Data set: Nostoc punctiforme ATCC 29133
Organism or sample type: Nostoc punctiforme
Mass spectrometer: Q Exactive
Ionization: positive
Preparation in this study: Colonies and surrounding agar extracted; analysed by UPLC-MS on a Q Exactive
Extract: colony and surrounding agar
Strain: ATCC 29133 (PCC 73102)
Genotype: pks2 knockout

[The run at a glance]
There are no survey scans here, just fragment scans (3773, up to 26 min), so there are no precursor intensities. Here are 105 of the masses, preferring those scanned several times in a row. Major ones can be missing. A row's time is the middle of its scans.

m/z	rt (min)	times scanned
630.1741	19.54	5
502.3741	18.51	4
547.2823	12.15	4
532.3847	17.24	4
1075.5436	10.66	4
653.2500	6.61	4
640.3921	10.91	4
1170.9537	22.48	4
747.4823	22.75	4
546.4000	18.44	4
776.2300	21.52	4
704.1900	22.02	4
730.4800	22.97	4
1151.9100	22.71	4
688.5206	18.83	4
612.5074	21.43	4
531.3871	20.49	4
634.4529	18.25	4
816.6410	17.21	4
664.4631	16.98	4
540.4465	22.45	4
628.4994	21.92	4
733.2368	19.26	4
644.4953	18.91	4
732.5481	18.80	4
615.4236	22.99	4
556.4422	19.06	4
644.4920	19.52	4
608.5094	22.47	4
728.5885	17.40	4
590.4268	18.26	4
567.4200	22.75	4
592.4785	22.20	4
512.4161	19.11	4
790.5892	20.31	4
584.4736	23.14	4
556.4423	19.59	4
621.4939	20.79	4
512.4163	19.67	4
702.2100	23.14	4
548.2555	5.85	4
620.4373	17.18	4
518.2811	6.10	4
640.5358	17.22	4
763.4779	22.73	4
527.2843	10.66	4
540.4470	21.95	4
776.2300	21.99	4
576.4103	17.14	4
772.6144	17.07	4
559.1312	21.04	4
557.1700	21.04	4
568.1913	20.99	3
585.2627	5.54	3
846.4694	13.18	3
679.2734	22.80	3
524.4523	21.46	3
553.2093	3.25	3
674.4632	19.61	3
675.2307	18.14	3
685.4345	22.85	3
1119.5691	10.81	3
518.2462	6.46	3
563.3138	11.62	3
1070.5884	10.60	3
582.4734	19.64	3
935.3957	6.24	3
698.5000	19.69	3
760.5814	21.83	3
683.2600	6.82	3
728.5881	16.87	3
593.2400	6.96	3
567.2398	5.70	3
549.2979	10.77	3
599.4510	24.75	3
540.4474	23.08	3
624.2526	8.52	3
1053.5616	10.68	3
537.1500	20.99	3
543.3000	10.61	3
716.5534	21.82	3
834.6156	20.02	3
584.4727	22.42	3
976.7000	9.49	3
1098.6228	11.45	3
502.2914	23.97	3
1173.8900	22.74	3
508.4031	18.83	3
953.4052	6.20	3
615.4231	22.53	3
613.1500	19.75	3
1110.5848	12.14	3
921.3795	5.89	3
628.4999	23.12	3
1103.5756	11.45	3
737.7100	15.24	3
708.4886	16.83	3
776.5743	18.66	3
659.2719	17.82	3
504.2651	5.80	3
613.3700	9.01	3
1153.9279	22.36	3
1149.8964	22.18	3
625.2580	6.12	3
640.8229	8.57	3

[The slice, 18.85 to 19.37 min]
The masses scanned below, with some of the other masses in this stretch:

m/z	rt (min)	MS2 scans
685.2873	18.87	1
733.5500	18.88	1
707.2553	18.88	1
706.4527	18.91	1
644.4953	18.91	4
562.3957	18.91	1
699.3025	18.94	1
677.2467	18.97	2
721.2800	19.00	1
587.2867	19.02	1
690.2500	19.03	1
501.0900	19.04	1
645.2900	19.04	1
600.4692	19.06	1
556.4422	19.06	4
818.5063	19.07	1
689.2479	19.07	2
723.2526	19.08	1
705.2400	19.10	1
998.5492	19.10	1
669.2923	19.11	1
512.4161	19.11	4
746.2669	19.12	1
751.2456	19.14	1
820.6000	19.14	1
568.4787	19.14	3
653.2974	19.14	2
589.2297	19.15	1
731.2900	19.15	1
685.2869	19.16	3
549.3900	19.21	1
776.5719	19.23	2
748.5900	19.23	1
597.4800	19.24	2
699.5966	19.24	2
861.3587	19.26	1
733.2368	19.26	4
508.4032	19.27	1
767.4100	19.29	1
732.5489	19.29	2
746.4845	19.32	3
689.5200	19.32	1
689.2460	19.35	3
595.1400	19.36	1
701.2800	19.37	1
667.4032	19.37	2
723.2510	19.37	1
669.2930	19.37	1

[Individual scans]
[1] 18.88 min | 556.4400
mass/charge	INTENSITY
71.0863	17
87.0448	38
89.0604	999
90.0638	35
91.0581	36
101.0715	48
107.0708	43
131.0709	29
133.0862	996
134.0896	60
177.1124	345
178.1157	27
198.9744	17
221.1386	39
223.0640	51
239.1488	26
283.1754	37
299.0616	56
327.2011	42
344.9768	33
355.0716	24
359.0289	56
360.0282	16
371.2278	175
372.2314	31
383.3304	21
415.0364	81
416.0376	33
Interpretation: [M+NH4]+ of C28H58O9; a weak lead is Octaethylene glycol monododecyl ether, CCCCCCCCCCCCOCCOCCOCCOCCOCCOCCOCCOCCO or something close to it. (p = 0.57). Class: Organooxygen compounds.
Peak assignments: 89.0604: C4H9O2+; 107.0708: C4H11O3+; 133.0862: C6H13O3+; 177.1124: C8H17O4+; 327.2011: C14H31O8+; 371.2278: C16H35O9+

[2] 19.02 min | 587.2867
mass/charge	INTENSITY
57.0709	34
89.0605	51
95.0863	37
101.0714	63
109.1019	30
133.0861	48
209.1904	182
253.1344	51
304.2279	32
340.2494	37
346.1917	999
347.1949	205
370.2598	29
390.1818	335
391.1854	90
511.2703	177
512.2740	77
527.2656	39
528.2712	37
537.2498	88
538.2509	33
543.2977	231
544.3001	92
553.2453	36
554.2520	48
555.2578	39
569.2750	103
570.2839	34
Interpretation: Ion C33H39N4O6+, likely [M+H]+ of C33H38N4O6; structure open. (p = 0.81).
Peak assignments: 101.0714: C4H9N2O+; 209.1904: C14H25O+; 253.1344: C16H17N2O+; 346.1917: C22H24N3O+; 390.1818: C23H24N3O3+; 537.2498: C32H33N4O4+; 543.2977: C32H39N4O4+; 569.2750: C33H37N4O5+

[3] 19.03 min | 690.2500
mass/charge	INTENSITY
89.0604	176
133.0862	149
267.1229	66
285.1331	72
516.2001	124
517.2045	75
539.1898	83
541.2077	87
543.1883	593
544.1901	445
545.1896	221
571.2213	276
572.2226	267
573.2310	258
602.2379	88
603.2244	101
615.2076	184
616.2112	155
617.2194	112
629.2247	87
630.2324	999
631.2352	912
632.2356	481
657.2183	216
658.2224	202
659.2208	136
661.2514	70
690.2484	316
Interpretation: Neutral losses: C2H4O2 to 630.2324. Low-mass fragments fit 89.0604 C4H9O2+.

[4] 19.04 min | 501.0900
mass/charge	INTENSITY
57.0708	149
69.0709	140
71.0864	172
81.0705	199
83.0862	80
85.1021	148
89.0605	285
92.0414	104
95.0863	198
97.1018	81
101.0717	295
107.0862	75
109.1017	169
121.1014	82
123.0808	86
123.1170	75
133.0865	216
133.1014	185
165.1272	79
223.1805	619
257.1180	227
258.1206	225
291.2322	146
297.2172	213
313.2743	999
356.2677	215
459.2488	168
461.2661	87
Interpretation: Low-mass fragments fit 133.1014 C10H13+, 123.1170 C9H15+, 121.1014 C9H13+, 109.1017 C8H13+, 107.0862 C8H11+, 101.0717 C4H9N2O+, 97.1018 C7H13+, 95.0863 C7H11+, 89.0605 C4H9O2+, 85.1021 C6H13+, 83.0862 C6H11+, 81.0705 C6H9+, 71.0864 C5H11+, 69.0709 C5H9+, 57.0708 C4H9+.

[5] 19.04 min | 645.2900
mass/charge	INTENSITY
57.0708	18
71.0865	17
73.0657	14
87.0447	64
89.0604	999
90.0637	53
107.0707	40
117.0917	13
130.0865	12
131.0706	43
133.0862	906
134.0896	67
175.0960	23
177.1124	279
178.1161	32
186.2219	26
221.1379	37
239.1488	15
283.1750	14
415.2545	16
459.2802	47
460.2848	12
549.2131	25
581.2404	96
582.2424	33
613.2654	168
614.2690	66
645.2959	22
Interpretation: Neutral losses: CH4O to 613.2654. Low-mass fragments fit 89.0604 C4H9O2+, 87.0447 C4H7O2+.

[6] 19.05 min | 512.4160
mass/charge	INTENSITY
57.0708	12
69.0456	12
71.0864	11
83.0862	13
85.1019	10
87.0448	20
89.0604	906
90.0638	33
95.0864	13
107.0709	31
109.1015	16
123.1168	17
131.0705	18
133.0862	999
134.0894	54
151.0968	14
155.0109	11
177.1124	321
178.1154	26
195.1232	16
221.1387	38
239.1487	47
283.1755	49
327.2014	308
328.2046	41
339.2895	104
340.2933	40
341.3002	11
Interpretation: Ion C26H58NO8+, likely [M+NH4]+ of C26H54O8; structure open. (p = 0.94). Class: Organooxygen compounds.
Peak assignments: 89.0604: C4H9O2+; 133.0862: C6H13O3+; 177.1124: C8H17O4+; 239.1487: C10H23O6+; 283.1755: C12H27O7+; 327.2014: C14H31O8+

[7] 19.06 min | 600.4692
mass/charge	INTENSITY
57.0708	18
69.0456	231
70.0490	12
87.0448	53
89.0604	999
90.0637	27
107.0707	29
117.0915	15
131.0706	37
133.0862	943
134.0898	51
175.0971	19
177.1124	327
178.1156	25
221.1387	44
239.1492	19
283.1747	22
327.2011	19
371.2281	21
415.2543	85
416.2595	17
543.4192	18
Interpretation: Likely Polidocanol, CCCCCCCCCCCCOCCOCCOCCOCCOCCOCCOCCOCCOCCO or a close isomer (C30H62O10, [M+NH4]+). (p = 0.85). Class: Organooxygen compounds.
Peak assignments: 87.0448: C4H7O2+; 89.0604: C4H9O2+; 133.0862: C6H13O3+; 177.1124: C8H17O4+; 221.1387: C10H21O5+; 415.2543: C18H39O10+

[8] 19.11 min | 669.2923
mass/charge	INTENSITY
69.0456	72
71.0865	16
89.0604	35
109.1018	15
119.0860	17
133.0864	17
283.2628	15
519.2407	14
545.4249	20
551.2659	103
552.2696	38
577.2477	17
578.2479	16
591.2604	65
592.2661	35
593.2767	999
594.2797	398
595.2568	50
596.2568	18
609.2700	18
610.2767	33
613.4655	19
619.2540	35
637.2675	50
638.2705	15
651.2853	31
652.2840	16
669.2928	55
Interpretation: Ion formula probably C37H41N4O8+. (p = 0.81). Class: Tetrapyrroles and derivatives.
Structure candidates for C37H40N4O8 [M+H]+, most likely first: C=Cc1c(C)c2cc3nc(c4c5nc(cc6[nH]c(cc1[nH]2)c(C)c6CC)C(C)=C5C(=O)OC4(O)C(=O)OC)C(CCC(=O)OCCO)C3C, p=0.11; other, p=0.89
Peak assignments: 69.0456: C3H5N2+; 593.2767: C35H37N4O5+; 595.2568: C34H35N4O6+; 637.2675: C36H37N4O7+; 669.2928: precursor

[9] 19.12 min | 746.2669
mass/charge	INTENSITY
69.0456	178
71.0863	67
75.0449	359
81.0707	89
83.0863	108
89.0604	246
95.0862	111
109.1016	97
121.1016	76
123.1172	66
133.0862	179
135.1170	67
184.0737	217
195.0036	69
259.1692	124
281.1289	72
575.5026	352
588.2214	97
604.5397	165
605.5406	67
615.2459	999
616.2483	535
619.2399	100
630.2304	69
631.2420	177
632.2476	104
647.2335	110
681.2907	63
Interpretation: Low-mass fragments fit 135.1170 C10H15+, 123.1172 C9H15+, 121.1016 C9H13+, 109.1016 C8H13+, 95.0862 C7H11+, 89.0604 C4H9O2+, 83.0863 C6H11+, 81.0707 C6H9+, 75.0449 C3H7O2+, 71.0863 C5H11+, 69.0456 C3H5N2+.

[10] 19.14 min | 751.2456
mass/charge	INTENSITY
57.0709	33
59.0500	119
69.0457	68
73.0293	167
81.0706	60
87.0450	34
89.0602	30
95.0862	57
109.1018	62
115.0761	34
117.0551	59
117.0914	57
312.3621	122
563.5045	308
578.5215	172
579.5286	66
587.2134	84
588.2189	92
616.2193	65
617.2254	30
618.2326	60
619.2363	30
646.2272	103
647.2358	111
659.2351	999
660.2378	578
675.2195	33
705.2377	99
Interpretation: Low-mass fragments fit 117.0551 C5H9O3+, 109.1018 C8H13+, 95.0862 C7H11+, 81.0706 C6H9+, 73.0293 C3H5O2+, 69.0457 C3H5N2+, 59.0500 C3H7O+.

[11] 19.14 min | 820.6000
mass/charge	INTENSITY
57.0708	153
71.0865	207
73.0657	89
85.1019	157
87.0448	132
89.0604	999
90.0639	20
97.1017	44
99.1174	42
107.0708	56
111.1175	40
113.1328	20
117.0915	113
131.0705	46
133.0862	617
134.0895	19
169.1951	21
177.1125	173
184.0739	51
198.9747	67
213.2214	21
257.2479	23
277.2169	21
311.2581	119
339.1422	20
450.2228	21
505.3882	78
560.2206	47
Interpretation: Ion C40H86NO15+, likely [M+NH4]+ of C40H82O15; structure open. (p = 0.86).
Peak assignments: 57.0708: C4H9+; 71.0865: C5H11+; 73.0657: C4H9O+; 85.1019: C6H13+; 87.0448: C4H7O2+; 89.0604: C4H9O2+; 97.1017: C7H13+; 99.1174: C7H15+; 107.0708: C4H11O3+; 117.0915: C6H13O2+; 131.0705: C6H11O3+; 133.0862: C6H13O3+; 177.1125: C8H17O4+; 311.2581: C19H35O3+

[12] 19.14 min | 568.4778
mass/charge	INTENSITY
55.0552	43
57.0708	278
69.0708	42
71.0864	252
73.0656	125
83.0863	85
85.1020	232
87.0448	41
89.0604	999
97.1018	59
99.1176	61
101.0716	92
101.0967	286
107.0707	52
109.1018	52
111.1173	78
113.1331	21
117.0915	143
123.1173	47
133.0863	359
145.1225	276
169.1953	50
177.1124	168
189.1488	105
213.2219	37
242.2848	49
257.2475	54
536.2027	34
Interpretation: [M+NH4]+ of C30H62O8; a weak lead is CCCCCCCCCCCCOCCOCCOCCOCCOCCOCCOCCOCCCC or something close to it. (p = 0.60). Class: Organooxygen compounds.
Peak assignments: 55.0552: C4H7+; 57.0708: C4H9+; 69.0708: C5H9+; 71.0864: C5H11+; 73.0656: C4H9O+; 83.0863: C6H11+; 85.1020: C6H13+; 87.0448: C4H7O2+; 97.1018: C7H13+; 99.1176: C7H15+; 101.0967: C6H13O+; 107.0707: C4H11O3+; 109.1018: C8H13+; 111.1173: C8H15+; 117.0915: C6H13O2+; 123.1173: C9H15+; 145.1225: C8H17O2+; 169.1953: C12H25+; 189.1488: C10H21O3+; 242.2848: C16H36N+; 257.2475: C16H33O2+

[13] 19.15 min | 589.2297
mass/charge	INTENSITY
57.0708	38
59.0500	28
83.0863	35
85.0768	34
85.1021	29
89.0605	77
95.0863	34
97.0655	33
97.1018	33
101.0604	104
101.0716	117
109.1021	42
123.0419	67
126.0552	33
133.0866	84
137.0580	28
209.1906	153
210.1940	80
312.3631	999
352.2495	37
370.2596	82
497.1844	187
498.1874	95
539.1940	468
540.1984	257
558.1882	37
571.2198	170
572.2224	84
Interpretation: Neutral losses: H2O to 571.2198. Low-mass fragments fit 101.0716 C4H9N2O+, 89.0605 C4H9O2+.

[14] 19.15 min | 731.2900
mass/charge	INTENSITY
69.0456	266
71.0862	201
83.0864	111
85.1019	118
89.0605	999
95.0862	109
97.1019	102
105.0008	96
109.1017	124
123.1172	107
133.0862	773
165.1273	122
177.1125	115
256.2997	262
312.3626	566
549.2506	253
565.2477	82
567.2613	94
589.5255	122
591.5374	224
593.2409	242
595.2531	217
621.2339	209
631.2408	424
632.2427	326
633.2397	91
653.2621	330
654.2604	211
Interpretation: Low-mass fragments fit 123.1172 C9H15+, 109.1017 C8H13+, 97.1019 C7H13+, 95.0862 C7H11+, 89.0605 C4H9O2+, 85.1019 C6H13+, 83.0864 C6H11+, 71.0862 C5H11+, 69.0456 C3H5N2+.

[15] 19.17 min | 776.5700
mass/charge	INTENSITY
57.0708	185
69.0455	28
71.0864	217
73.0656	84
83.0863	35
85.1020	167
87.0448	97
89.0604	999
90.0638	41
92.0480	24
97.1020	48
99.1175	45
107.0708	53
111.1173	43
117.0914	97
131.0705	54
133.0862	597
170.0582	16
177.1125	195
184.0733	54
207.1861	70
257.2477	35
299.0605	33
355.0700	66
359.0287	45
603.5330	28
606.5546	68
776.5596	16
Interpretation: Ion C38H82NO14+, likely [M+NH4]+ of C38H78O14; structure open. (p = 0.87). Class: Organooxygen compounds.
Peak assignments: 57.0708: C4H9+; 71.0864: C5H11+; 73.0656: C4H9O+; 85.1020: C6H13+; 87.0448: C4H7O2+; 89.0604: C4H9O2+; 97.1020: C7H13+; 99.1175: C7H15+; 107.0708: C4H11O3+; 111.1173: C8H15+; 117.0914: C6H13O2+; 131.0705: C6H11O3+; 133.0862: C6H13O3+; 177.1125: C8H17O4+

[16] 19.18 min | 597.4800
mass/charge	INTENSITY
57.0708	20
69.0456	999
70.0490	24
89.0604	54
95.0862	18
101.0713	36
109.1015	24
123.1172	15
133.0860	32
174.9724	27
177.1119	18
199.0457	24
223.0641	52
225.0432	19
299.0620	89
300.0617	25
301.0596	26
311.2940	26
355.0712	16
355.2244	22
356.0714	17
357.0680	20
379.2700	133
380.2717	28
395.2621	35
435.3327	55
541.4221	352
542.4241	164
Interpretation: Neutral losses: C4H8 to 541.4221. Low-mass fragments fit 89.0604 C4H9O2+, 69.0456 C3H5N2+.

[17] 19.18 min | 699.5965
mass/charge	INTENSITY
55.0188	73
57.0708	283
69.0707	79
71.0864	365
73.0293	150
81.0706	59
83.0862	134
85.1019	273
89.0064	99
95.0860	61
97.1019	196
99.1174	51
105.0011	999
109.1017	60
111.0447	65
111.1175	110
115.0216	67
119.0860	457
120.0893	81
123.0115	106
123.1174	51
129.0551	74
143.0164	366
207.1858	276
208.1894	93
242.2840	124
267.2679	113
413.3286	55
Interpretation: Ion formula probably C42H83O5S+. (p = 0.61).
Peak assignments: 55.0188: C3H3O+; 57.0708: C4H9+; 69.0707: C5H9+; 71.0864: C5H11+; 73.0293: C3H5O2+; 81.0706: C6H9+; 83.0862: C6H11+; 85.1019: C6H13+; 89.0064: C3H5OS+; 95.0860: C7H11+; 97.1019: C7H13+; 99.1174: C7H15+; 105.0011: C3H5O2S+; 109.1017: C8H13+; 111.0447: C6H7O2+; 111.1175: C8H15+; 115.0216: C5H7OS+; 119.0860: C9H11+; 123.0115: C3H7O3S+; 123.1174: C9H15+; 129.0551: C6H9O3+; 143.0164: C6H7O2S+; 267.2679: C18H35O+; 413.3286: C24H45O5+

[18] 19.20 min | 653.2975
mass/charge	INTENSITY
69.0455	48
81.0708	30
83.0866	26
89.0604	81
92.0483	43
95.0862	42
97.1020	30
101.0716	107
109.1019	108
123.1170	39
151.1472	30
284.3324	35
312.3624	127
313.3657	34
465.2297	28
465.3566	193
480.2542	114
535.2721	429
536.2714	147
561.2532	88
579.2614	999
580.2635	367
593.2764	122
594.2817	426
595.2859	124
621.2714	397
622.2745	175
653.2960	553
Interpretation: Ion formula probably C37H41N4O7+. (p = 0.73). Class: Tetrapyrroles and derivatives.
Peak assignments: 69.0455: C3H5N2+; 95.0862: C7H11+; 101.0716: C4H9N2O+; 109.1019: C8H13+; 536.2714: C34H36N2O4+•; 561.2532: C34H33N4O4+; 579.2614: C34H35N4O5+; 593.2764: C35H37N4O5+; 621.2714: C36H37N4O6+; 653.2960: precursor

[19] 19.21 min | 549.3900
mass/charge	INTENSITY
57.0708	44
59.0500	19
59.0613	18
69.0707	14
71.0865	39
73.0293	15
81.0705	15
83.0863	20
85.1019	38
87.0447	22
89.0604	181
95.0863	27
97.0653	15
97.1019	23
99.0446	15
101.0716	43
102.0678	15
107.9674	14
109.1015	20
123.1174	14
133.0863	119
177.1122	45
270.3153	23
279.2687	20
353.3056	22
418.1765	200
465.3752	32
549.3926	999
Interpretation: Ion C34H54NaO4+, likely [M+Na]+ of C34H54O4; structure open. Another ion of the same compound would help confirm this. (p = 0.83).
Peak assignments: 57.0708: C4H9+; 59.0500: C3H7O+; 69.0707: C5H9+; 71.0865: C5H11+; 73.0293: C3H5O2+; 81.0705: C6H9+; 83.0863: C6H11+; 85.1019: C6H13+; 87.0447: C4H7O2+; 95.0863: C7H11+; 97.0653: C6H9O+; 97.1019: C7H13+; 99.0446: C5H7O2+; 109.1015: C8H13+; 123.1174: C9H15+; 549.3926: precursor

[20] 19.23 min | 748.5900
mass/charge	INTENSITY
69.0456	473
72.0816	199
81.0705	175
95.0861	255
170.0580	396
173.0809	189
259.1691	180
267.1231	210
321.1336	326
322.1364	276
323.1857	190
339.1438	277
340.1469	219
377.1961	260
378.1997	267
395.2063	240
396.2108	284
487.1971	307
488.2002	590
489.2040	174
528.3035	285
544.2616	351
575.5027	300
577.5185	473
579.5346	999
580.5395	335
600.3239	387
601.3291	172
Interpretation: Low-mass fragments fit 95.0861 C7H11+, 81.0705 C6H9+, 72.0816 C4H10N+, 69.0456 C3H5N2+.

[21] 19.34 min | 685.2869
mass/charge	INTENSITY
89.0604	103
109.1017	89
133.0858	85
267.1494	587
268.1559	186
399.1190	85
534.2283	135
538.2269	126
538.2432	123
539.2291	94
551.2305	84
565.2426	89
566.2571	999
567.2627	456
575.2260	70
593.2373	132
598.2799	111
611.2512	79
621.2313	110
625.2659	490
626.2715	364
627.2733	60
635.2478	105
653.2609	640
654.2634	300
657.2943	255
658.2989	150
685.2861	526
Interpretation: Ion C37H41N4O9+, likely [M+H]+ of C37H40N4O9; structure open. (p = 0.94). Class: Tetrapyrroles and derivatives.
Peak assignments: 109.1017: C8H13+; 267.1494: C17H19N2O+; 268.1559: C14H22NO4+; 538.2269: C33H32NO6+; 538.2432: C30H36NO8+; 565.2426: C32H37O9+; 566.2571: C35H36NO6+; 593.2373: C31H35N3O9+•; 611.2512: C34H35N4O7+; 625.2659: C35H37N4O7+; 653.2609: C36H37N4O8+; 657.2943: C36H41N4O8+; 685.2861: precursor

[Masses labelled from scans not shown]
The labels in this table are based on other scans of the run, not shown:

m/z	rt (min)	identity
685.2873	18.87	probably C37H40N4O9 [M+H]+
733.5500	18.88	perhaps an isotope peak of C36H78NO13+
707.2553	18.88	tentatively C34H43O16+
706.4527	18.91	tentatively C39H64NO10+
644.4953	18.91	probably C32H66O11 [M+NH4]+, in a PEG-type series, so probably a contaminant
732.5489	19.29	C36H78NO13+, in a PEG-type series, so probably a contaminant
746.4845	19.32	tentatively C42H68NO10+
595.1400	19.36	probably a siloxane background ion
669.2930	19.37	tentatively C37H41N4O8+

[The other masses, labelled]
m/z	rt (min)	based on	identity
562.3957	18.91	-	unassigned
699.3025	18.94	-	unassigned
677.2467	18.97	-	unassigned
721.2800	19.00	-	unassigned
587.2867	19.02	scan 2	probably C33H38N4O6 [M+H]+
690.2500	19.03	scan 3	unassigned
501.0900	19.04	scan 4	unassigned
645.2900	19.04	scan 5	unassigned
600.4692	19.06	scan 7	likely Polidocanol or an isomer, C30H62O10 [M+NH4]+, usually a lab contaminant
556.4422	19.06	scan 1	tentatively Octaethylene glycol monododecyl ether or an isomer, C28H58O9 [M+NH4]+, usually a lab contaminant
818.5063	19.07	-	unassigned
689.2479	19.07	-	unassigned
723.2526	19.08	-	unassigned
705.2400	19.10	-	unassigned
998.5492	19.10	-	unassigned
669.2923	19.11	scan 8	tentatively C37H41N4O8+
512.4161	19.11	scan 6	probably C26H54O8 [M+NH4]+, in a PEG-type series, so probably a contaminant
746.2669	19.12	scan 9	unassigned
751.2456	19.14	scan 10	unassigned
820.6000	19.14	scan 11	probably C40H82O15 [M+NH4]+, in a PEG-type series, so probably a contaminant
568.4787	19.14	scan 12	tentatively CCCCCCCCCCCCOCCOCCOCCOCCOCCOCCOCCOCCCC or an isomer, C30H62O8 [M+NH4]+, usually a lab contaminant
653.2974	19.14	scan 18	tentatively C37H41N4O7+
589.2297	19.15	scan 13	unassigned
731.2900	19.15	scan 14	unassigned
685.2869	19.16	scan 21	probably C37H40N4O9 [M+H]+
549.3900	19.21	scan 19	probably C34H54O4 [M+Na]+
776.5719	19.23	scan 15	probably C38H78O14 [M+NH4]+, in a PEG-type series, so probably a contaminant
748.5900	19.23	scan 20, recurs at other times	unassigned (perhaps background, or a peak's tail)
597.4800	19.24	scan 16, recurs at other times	unassigned (perhaps background, or a peak's tail)
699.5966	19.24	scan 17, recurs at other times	tentatively C42H83O5S+ (perhaps background, or a peak's tail)
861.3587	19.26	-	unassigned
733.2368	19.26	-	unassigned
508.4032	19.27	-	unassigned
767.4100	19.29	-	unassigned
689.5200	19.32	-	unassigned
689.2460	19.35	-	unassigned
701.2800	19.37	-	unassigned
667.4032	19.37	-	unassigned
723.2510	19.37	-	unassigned